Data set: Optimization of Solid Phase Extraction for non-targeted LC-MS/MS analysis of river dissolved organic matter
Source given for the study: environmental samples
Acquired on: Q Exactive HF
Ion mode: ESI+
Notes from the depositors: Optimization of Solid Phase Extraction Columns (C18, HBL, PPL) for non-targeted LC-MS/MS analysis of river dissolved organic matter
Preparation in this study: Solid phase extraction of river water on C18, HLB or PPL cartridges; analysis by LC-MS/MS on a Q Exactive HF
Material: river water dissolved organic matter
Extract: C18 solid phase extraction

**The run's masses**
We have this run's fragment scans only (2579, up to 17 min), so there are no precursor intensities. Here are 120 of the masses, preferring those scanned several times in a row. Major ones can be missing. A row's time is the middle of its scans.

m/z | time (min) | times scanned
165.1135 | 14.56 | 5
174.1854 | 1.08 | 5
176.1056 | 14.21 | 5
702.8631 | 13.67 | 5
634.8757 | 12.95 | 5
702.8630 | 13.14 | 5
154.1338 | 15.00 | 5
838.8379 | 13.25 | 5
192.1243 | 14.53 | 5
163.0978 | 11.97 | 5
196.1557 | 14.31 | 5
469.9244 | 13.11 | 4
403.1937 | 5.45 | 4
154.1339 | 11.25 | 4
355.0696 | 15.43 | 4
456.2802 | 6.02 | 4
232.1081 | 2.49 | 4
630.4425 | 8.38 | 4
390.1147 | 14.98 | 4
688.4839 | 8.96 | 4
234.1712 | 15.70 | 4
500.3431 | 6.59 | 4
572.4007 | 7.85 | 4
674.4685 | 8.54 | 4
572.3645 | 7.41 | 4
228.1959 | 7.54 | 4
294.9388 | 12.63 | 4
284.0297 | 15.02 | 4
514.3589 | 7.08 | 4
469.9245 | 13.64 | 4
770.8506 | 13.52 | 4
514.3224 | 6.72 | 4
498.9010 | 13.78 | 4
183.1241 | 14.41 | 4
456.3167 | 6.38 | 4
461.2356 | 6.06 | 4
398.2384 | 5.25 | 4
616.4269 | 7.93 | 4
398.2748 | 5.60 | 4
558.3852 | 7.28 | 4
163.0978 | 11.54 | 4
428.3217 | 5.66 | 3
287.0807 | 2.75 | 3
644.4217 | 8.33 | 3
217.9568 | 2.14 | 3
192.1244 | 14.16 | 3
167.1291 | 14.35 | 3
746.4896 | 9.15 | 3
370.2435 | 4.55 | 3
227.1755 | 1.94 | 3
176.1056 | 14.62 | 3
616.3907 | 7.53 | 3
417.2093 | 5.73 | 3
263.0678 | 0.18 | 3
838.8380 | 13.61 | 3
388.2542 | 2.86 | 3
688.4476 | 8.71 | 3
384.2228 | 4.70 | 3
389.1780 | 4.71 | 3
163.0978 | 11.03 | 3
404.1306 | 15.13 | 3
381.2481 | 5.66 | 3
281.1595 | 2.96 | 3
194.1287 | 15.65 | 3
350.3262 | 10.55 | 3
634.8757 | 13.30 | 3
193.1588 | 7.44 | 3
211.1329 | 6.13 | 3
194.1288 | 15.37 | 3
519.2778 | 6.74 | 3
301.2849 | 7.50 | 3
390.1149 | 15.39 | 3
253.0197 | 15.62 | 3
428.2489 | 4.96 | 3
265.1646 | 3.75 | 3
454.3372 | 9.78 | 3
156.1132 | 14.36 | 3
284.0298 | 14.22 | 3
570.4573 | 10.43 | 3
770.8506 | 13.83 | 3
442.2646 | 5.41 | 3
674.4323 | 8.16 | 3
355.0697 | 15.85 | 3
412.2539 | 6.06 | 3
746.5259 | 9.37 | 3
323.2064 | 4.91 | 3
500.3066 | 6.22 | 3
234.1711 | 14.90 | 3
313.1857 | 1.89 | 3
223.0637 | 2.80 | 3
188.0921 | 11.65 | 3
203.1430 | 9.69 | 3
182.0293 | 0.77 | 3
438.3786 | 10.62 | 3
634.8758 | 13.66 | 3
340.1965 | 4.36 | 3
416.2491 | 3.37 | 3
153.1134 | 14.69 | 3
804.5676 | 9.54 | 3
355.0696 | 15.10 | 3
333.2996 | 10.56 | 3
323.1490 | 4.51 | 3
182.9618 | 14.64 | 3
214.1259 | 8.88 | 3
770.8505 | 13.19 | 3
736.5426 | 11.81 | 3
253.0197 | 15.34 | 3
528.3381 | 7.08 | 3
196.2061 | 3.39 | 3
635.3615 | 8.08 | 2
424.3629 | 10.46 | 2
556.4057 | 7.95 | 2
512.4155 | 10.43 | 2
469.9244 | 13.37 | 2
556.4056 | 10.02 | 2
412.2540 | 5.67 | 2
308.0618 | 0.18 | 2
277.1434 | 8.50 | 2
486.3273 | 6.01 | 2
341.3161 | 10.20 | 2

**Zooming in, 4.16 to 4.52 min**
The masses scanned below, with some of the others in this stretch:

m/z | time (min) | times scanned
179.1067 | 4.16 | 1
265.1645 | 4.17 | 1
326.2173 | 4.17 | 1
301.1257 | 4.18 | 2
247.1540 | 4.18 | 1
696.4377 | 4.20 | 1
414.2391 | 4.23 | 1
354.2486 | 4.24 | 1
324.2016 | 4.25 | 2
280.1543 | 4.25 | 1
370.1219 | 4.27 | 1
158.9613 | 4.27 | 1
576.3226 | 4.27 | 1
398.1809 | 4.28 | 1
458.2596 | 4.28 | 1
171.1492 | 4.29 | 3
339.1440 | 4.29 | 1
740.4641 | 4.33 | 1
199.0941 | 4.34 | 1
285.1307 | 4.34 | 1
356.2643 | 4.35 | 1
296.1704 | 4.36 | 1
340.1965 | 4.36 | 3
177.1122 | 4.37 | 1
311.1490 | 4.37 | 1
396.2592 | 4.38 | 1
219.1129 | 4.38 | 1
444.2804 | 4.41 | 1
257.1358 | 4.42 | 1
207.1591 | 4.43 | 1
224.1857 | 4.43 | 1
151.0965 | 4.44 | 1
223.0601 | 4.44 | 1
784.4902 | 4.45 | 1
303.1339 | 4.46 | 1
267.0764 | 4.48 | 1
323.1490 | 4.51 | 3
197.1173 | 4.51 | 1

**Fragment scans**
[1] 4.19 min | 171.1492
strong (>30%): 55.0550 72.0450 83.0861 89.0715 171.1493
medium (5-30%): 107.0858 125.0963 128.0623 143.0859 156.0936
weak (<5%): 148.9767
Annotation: C9H19N2O+; most likely C9H18N2O as [M+H]+. No structure assigned.
Chance of each structure for C9H18N2O [M+H]+: 23% 3-Cyclohexyl-1,1-dimethylurea, CN(C)C(=O)NC1CCCCC1; 77% not listed
Annotated peaks: 55.0550: C4H7+ loss of C5H12N2O; 72.0450: C3H6NO+ loss of C6H13N; 83.0861: C6H11+ loss of C3H8N2O; 89.0715: C3H9N2O+ loss of C6H10; 107.0858: C8H11+; 125.0963: C8H13O+ loss of CH6N2; 171.1493: precursor

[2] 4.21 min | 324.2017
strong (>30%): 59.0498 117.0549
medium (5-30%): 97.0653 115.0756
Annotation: C14H30NO7+; most likely C14H26O7 as [M+NH4]+. No structure assigned.
Annotated peaks: 59.0498: C3H7O+; 97.0653: C6H9O+; 115.0756: C6H11O2+; 117.0549: C5H9O3+

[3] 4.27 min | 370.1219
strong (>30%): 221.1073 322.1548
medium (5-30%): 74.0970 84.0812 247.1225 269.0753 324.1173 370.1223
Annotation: C19H20N3O3S+; most likely C19H19N3O3S as [M+H]+. No structure assigned. Class: Benzothiazepines.
Chance of each structure for C19H19N3O3S [M+H]+: 22% O=C(O)CN1CCN(C2=Nc3ccccc3S(=O)c3ccccc32)CC1 (in silico); 78% not listed
Annotated peaks: 74.0970: C4H12N+; 84.0812: C5H10N+; 221.1073: C15H13N2+ loss of C4H7NO3S; 247.1225: C17H15N2+ loss of C2H5NO3S; 269.0753: C15H13N2OS+ loss of C4H7NO2; 322.1548: C19H20N3O2+ loss of OS; 324.1173: C18H18N3OS+ loss of CH2O2; 370.1223: precursor

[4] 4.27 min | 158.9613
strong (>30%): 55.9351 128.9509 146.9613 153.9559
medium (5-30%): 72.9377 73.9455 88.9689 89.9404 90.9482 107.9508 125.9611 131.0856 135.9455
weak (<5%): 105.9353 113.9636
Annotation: Likely salt cluster ion.

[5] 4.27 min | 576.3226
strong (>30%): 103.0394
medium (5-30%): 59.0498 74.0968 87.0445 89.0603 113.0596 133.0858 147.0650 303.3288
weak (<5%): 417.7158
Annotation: C24H50NO14+; most likely C24H46O14 as [M+NH4]+. No structure assigned. Class: Carboxylic acids and derivatives.
Chance of each structure for C24H46O14 [M+NH4]+: 23% COC(=O)CCOCCOCCOCCOCCOCCOCCOCCOCCOCCOCC(=O)O; 21% CC(=O)OCCOCCOCCOCCOCCOCCOCCOCCOCCOCCOCC(=O)O; 14% O=CCOCCOCCOCCOCCOCCOCCOCCOCCOCCOCCOCC(=O)O; 42% not listed
Annotated peaks: 59.0498: C3H7O+; 87.0445: C4H7O2+; 89.0603: C4H9O2+; 103.0394: C4H7O3+; 113.0596: C6H9O2+; 133.0858: C6H13O3+; 147.0650: C6H11O4+

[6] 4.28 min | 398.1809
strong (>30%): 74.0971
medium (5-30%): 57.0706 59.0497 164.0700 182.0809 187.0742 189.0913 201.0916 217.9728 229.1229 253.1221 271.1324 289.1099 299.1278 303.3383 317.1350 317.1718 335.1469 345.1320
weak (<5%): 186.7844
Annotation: Ion formula probably C19H28NO8+.
Annotated peaks: 57.0706: C4H9+; 59.0497: C3H7O+; 74.0971: C4H12N+; 164.0700: C9H10NO2+; 182.0809: C9H12NO3+; 189.0913: C12H13O2+; 201.0916: C13H13O2+ loss of C6H15NO6; 229.1229: C15H17O2+ loss of C4H11NO6; 253.1221: C17H17O2+; 271.1324: C17H19O3+; 299.1278: C18H19O4+

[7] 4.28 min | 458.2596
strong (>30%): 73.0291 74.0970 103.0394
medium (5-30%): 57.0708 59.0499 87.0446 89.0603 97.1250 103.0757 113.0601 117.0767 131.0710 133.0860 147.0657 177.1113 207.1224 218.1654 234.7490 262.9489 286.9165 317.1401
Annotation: Ion formula probably C19H40NO11+. Class: Carboxylic acids and derivatives.
Annotated peaks: 57.0708: C4H9+; 59.0499: C3H7O+; 73.0291: C3H5O2+; 87.0446: C4H7O2+; 89.0603: C4H9O2+; 103.0394: C4H7O3+; 103.0757: C5H11O2+; 113.0601: C6H9O2+; 131.0710: C6H11O3+; 133.0860: C6H13O3+; 147.0657: C6H11O4+; 177.1113: C8H17O4+; 207.1224: C9H19O5+

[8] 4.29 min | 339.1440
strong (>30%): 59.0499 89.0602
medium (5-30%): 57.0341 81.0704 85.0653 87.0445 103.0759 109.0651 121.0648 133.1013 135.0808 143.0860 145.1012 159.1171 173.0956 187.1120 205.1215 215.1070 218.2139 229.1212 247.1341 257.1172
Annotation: C17H23O7+; most likely C17H22O7 as [M+H]+. No structure assigned.
Annotated peaks: 57.0341: C3H5O+; 59.0499: C3H7O+; 81.0704: C6H9+; 85.0653: C5H9O+; 87.0445: C4H7O2+; 89.0602: C4H9O2+; 103.0759: C5H11O2+; 109.0651: C7H9O+; 121.0648: C8H9O+; 133.1013: C10H13+; 135.0808: C9H11O+; 143.0860: C11H11+ loss of C6H12O7; 145.1012: C11H13+ loss of C6H10O7; 159.1171: C12H15+ loss of C5H8O7; 173.0956: C12H13O+ loss of C5H10O6; 187.1120: C13H15O+ loss of C4H8O6; 205.1215: C13H17O2+ loss of C4H6O5; 215.1070: C14H15O2+ loss of C3H8O5; 257.1172: C16H17O3+

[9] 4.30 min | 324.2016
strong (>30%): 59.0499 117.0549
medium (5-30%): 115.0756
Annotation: C14H30NO7+; most likely C14H26O7 as [M+NH4]+. No structure assigned.
Annotated peaks: 59.0499: C3H7O+; 115.0756: C6H11O2+; 117.0549: C5H9O3+

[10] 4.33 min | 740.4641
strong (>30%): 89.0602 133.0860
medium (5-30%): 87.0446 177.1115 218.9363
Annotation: [M+NH4]+ of C32H66O17, probably HO-PEG16-OH, OCCOCCOCCOCCOCCOCCOCCOCCOCCOCCOCCOCCOCCOCCOCCOCCO. Class: Organooxygen compounds.
Chance of each structure for C32H66O17 [M+NH4]+: 84% HO-PEG16-OH, OCCOCCOCCOCCOCCOCCOCCOCCOCCOCCOCCOCCOCCOCCOCCOCCO; 16% not listed
Annotated peaks: 87.0446: C4H7O2+; 89.0602: C4H9O2+; 133.0860: C6H13O3+; 177.1115: C8H17O4+

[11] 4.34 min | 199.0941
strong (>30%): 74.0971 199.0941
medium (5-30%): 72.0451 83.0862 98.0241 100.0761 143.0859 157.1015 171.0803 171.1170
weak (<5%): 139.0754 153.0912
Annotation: The ion is C8H16NaO4+. This ion alone may not settle the call.

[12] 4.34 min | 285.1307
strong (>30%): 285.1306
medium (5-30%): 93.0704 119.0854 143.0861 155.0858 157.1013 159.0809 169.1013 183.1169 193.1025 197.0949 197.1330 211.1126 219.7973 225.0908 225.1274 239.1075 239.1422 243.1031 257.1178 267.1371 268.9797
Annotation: Ion formula probably C12H22NaO6+. This ion alone may not settle the call.

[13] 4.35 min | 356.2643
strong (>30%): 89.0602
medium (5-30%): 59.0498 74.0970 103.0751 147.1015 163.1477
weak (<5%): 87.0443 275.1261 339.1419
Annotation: C16H38NO7+; most likely C16H34O7 as [M+NH4]+. No structure assigned. Class: Organooxygen compounds.
Chance of each structure for C16H34O7 [M+NH4]+: 35% CC(O)COC(C)COC(C)COC(C)COCCOCCO; 13% CC(CO)OCC(C)OCC(C)OCC(C)OCCOCCO (in silico); 4% CC(COCCO)OCC(C)OCC(C)OCC(C)OCCO; 48% not listed
Annotated peaks: 59.0498: C3H7O+; 87.0443: C4H7O2+; 89.0602: C4H9O2+; 103.0751: C5H11O2+; 147.1015: C7H15O3+; 163.1477: C12H19+

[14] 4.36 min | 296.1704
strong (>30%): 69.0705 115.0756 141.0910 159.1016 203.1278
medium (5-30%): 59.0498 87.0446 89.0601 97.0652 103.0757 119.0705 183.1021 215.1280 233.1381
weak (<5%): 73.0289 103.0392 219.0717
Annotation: C12H26NO7+; most likely C12H22O7 as [M+NH4]+. No structure assigned.
Annotated peaks: 59.0498: C3H7O+; 69.0705: C5H9+; 73.0289: C3H5O2+; 87.0446: C4H7O2+; 89.0601: C4H9O2+; 97.0652: C6H9O+; 103.0392: C4H7O3+ loss of C8H19NO4; 103.0757: C5H11O2+ loss of C7H15NO5; 115.0756: C6H11O2+ loss of C6H15NO5; 119.0705: C5H11O3+ loss of C7H15NO4; 141.0910: C8H13O2+; 159.1016: C8H15O3+ loss of C4H11NO4; 183.1021: C10H15O3+; 203.1278: C10H19O4+ loss of C2H7NO3; 215.1280: C11H19O4+; 233.1381: C11H21O5+ loss of CH5NO2

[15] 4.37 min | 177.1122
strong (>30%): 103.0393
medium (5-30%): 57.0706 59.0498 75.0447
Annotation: [M+H]+ of C8H16O4, probably (2-butoxyethoxy)acetic acid, CCCCOCCOCC(=O)O. Class: Carboxylic acids and derivatives.
Chance of each structure for C8H16O4 [M+H]+: 72% (2-butoxyethoxy)acetic acid, CCCCOCCOCC(=O)O; 28% not listed
Annotated peaks: 57.0706: C4H9+ loss of C4H8O4; 59.0498: C3H7O+ loss of C5H10O3; 75.0447: C3H7O2+ loss of C5H10O2; 103.0393: C4H7O3+ loss of C4H10O

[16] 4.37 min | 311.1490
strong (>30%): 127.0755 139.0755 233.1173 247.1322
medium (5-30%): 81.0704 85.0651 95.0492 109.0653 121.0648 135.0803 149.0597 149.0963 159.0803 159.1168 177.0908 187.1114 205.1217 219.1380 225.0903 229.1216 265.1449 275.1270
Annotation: C16H23O6+; most likely C16H22O6 as [M+H]+. No structure assigned.
Annotated peaks: 81.0704: C6H9+; 85.0651: C5H9O+; 95.0492: C6H7O+; 109.0653: C7H9O+; 121.0648: C8H9O+ loss of C8H14O5; 127.0755: C7H11O2+ loss of C9H12O4; 135.0803: C9H11O+ loss of C7H12O5; 139.0755: C8H11O2+ loss of C8H12O4; 149.0597: C9H9O2+ loss of C7H14O4; 149.0963: C10H13O+ loss of C6H10O5; 159.0803: C11H11O+ loss of C5H12O5; 159.1168: C12H15+ loss of C4H8O6; 177.0908: C11H13O2+ loss of C5H10O4; 187.1114: C13H15O+ loss of C3H8O5; 205.1217: C13H17O2+ loss of C3H6O4; 219.1380: C14H19O2+ loss of C2H4O4; 225.0903: C15H13O2+; 229.1216: C15H17O2+; 233.1173: C14H17O3+ loss of C2H6O3; 247.1322: C15H19O3+ loss of CH2O2 + H2O

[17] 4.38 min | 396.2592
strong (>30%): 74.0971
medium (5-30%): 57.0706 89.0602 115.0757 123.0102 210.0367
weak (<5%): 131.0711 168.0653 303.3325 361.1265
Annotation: Ion formula probably C18H38NO8+. This ion alone may not settle the call.
Annotated peaks: 57.0706: C4H9+; 74.0971: C4H12N+; 89.0602: C4H9O2+; 115.0757: C6H11O2+; 131.0711: C6H11O3+; 168.0653: C8H10NO3+

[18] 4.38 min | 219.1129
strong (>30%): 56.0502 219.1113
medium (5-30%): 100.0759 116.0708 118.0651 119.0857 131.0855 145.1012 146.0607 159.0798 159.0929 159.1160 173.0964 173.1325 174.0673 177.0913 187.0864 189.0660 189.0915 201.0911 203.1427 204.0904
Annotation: Neutral losses: C2H4O2 to 159.0929. Low-mass fragments fit 145.1012 C11H13+, 131.0855 C10H11+, 119.0857 C9H11+, 118.0651 C8H8N+, 100.0759 C5H10NO+. No confident formula. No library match.

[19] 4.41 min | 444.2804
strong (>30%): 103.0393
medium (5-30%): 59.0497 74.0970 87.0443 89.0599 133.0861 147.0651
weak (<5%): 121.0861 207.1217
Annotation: The ion is C19H42NO10+. Class: Carboxylic acids and derivatives.
Annotated peaks: 59.0497: C3H7O+; 87.0443: C4H7O2+; 89.0599: C4H9O2+; 103.0393: C4H7O3+; 121.0861: C5H13O3+; 133.0861: C6H13O3+; 147.0651: C6H11O4+

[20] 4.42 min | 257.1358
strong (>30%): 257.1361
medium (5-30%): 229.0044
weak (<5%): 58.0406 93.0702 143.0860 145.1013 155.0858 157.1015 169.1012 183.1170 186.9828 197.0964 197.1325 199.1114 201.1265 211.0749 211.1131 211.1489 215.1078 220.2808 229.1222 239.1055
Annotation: Probably not a sample metabolite as such: calcium adduct ion, CaC11H25N2S+.

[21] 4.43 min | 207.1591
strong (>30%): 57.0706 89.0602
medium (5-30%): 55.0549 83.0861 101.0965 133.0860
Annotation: [M+H]+ of C10H22O4, probably Triethylene glycol monobutyl ether, CCCCOCCOCCOCCO. Class: Organooxygen compounds.
Chance of each structure for C10H22O4 [M+H]+: 86% Triethylene glycol monobutyl ether, CCCCOCCOCCOCCO; 14% not listed
Annotated peaks: 55.0549: C4H7+; 57.0706: C4H9+ loss of C6H14O4; 83.0861: C6H11+; 89.0602: C4H9O2+ loss of C6H14O2; 101.0965: C6H13O+ loss of C4H10O3; 133.0860: C6H13O3+ loss of C4H10O

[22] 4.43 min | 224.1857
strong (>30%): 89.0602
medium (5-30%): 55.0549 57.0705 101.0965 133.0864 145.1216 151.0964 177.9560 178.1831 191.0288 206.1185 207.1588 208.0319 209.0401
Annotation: Comes out with scan 21, and the two masses fit one molecule, C10H22O4, as [M+H]+ there and [M+NH4]+ here. [M+NH4]+ of C10H22O4, probably Triethylene glycol monobutyl ether, CCCCOCCOCCOCCO.
Chance of each structure for C10H22O4 [M+NH4]+: 77% Triethylene glycol monobutyl ether, CCCCOCCOCCOCCO; 23% not listed
Annotated peaks: 55.0549: C4H7+; 57.0705: C4H9+; 89.0602: C4H9O2+; 101.0965: C6H13O+; 145.1216: C8H17O2+; 151.0964: C6H15O4+ loss of C4H11N; 207.1588: C10H23O4+ loss of NH3

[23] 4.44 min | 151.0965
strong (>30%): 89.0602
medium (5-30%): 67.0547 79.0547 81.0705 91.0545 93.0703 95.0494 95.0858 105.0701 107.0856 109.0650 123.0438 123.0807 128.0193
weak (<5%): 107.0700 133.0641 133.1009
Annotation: The ion is C6H15O4+. Class: Organooxygen compounds. Possibly formed in the source.
Annotated peaks: 67.0547: C5H7+; 79.0547: C6H7+; 89.0602: C4H9O2+ loss of C2H6O2; 107.0700: C4H11O3+ loss of C2H4O

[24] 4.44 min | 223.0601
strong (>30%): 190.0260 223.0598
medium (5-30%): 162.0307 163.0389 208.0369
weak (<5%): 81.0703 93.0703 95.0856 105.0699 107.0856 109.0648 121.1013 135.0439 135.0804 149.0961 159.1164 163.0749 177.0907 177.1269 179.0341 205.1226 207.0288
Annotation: C11H11O5+; most likely C11H10O5 as [M+H]+. No structure assigned.
Chance of each structure for C11H10O5 [M+H]+: 6% Fraxidin, COc1cc2ccc(=O)oc2c(O)c1OC; 5% Isofraxidin, COc1cc2ccc(=O)oc2c(OC)c1O; 3% 6-hydroxy-7,8-dimethoxycoumarin, COc1c(O)cc2ccc(=O)oc2c1OC; 86% not listed
Annotated peaks: 93.0703: C7H9+ loss of C4H2O5; 105.0699: C8H9+ loss of C3H2O5; 107.0856: C8H11+ loss of C3O5; 109.0648: C7H9O+ loss of C4H2O4; 135.0439: C8H7O2+ loss of C3H4O3; 135.0804: C9H11O+ loss of C2O4; 162.0307: C9H6O3+•; 163.0389: C9H7O3+ loss of C2H4O2; 179.0341: C9H7O4+ loss of C2H4O; 190.0260: C10H6O4+•; 207.0288: C10H7O5+ loss of CH4; 208.0369: C10H8O5+•; 223.0598: precursor

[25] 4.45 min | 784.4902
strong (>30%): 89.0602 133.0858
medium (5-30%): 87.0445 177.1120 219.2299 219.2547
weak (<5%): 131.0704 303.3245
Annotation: [M+NH4]+ of C34H70O18, probably HO-PEG17-OH, OCCOCCOCCOCCOCCOCCOCCOCCOCCOCCOCCOCCOCCOCCOCCOCCOCCO. Class: Organooxygen compounds.
Chance of each structure for C34H70O18 [M+NH4]+: 85% HO-PEG17-OH, OCCOCCOCCOCCOCCOCCOCCOCCOCCOCCOCCOCCOCCOCCOCCOCCOCCO; 15% not listed
Annotated peaks: 87.0445: C4H7O2+; 89.0602: C4H9O2+; 131.0704: C6H11O3+; 133.0858: C6H13O3+; 177.1120: C8H17O4+

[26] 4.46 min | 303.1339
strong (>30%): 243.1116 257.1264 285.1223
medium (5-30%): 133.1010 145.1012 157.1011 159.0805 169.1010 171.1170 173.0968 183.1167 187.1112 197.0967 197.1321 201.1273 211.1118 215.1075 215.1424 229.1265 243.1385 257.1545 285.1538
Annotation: C16H19N2O4+; most likely C16H18N2O4 as [M+H]+. No structure assigned.

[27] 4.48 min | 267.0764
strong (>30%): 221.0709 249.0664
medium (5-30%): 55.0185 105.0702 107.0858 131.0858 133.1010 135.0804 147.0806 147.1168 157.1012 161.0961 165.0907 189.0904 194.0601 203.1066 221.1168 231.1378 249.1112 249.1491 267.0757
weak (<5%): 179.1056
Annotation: Ion formula probably C15H11N2O3+.
Annotated peaks: 55.0185: C3H3O+; 194.0601: C13H8NO+ loss of C2H3NO2; 221.0709: C14H9N2O+ loss of CH2O2; 249.0664: C15H9N2O2+ loss of H2O; 267.0757: precursor

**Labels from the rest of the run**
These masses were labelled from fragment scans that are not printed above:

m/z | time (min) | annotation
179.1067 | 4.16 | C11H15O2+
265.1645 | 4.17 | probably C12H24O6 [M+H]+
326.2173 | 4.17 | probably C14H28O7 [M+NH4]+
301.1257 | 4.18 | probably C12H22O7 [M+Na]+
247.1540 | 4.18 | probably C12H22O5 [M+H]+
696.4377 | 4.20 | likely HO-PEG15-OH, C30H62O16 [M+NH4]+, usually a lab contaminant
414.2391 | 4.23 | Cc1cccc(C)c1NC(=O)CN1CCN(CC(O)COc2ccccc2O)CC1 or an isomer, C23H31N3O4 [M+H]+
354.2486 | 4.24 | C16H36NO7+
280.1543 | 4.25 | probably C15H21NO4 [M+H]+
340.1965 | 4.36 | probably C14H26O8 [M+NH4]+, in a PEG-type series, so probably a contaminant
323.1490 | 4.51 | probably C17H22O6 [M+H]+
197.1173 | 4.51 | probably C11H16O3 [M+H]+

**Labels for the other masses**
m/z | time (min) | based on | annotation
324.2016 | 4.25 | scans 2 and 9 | probably C14H26O7 [M+NH4]+
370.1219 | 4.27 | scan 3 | probably C19H19N3O3S [M+H]+
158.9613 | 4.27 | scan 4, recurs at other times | probably a salt cluster ion (perhaps background, or a peak's tail)
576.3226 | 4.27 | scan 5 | probably C24H46O14 [M+NH4]+
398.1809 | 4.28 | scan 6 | tentatively C19H28NO8+
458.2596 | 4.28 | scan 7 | tentatively C19H40NO11+, in a PEG-type series, so probably a contaminant
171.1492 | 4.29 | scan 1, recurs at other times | probably C9H18N2O [M+H]+ (perhaps background, or a peak's tail)
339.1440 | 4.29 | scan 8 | probably C17H22O7 [M+H]+
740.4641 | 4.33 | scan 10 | likely HO-PEG16-OH, C32H66O17 [M+NH4]+, usually a lab contaminant
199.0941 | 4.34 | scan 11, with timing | probably [M+Na]+ of the molecule that gives 177.1122 (likely (2-butoxyethoxy)acetic acid), usually a lab contaminant
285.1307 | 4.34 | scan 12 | tentatively C12H22NaO6+
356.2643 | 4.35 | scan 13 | probably C16H34O7 [M+NH4]+
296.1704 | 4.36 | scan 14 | probably C12H22O7 [M+NH4]+, in a PEG-type series, so probably a contaminant
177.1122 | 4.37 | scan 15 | likely (2-butoxyethoxy)acetic acid, C8H16O4 [M+H]+, usually a lab contaminant
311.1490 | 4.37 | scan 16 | probably C16H22O6 [M+H]+
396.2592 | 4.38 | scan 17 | tentatively C18H38NO8+
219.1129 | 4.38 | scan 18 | not assigned
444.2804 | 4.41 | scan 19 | C19H42NO10+
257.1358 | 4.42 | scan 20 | probably a calcium adduct ion
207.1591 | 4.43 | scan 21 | likely Triethylene glycol monobutyl ether, C10H22O4 [M+H]+, usually a lab contaminant
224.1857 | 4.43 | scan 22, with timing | probably [M+NH4]+ of the molecule that gives 207.1591 (likely Triethylene glycol monobutyl ether), usually a lab contaminant
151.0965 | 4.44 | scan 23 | C6H15O4+
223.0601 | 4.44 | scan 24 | probably C11H10O5 [M+H]+
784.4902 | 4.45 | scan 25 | likely HO-PEG17-OH, C34H70O18 [M+NH4]+, usually a lab contaminant
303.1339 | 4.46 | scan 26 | probably C16H18N2O4 [M+H]+
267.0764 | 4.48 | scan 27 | tentatively C15H11N2O3+

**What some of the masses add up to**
- At 4.37 min, 2 masses probably come from one molecule, likely (2-butoxyethoxy)acetic acid (C8H16O4), usually a lab contaminant: 177.1122 [M+H]+ and 199.0941 [M+Na]+.
- At 4.43 min, 2 masses probably come from one molecule, likely Triethylene glycol monobutyl ether (C10H22O4), usually a lab contaminant: 207.1591 [M+H]+ and 224.1857 [M+NH4]+.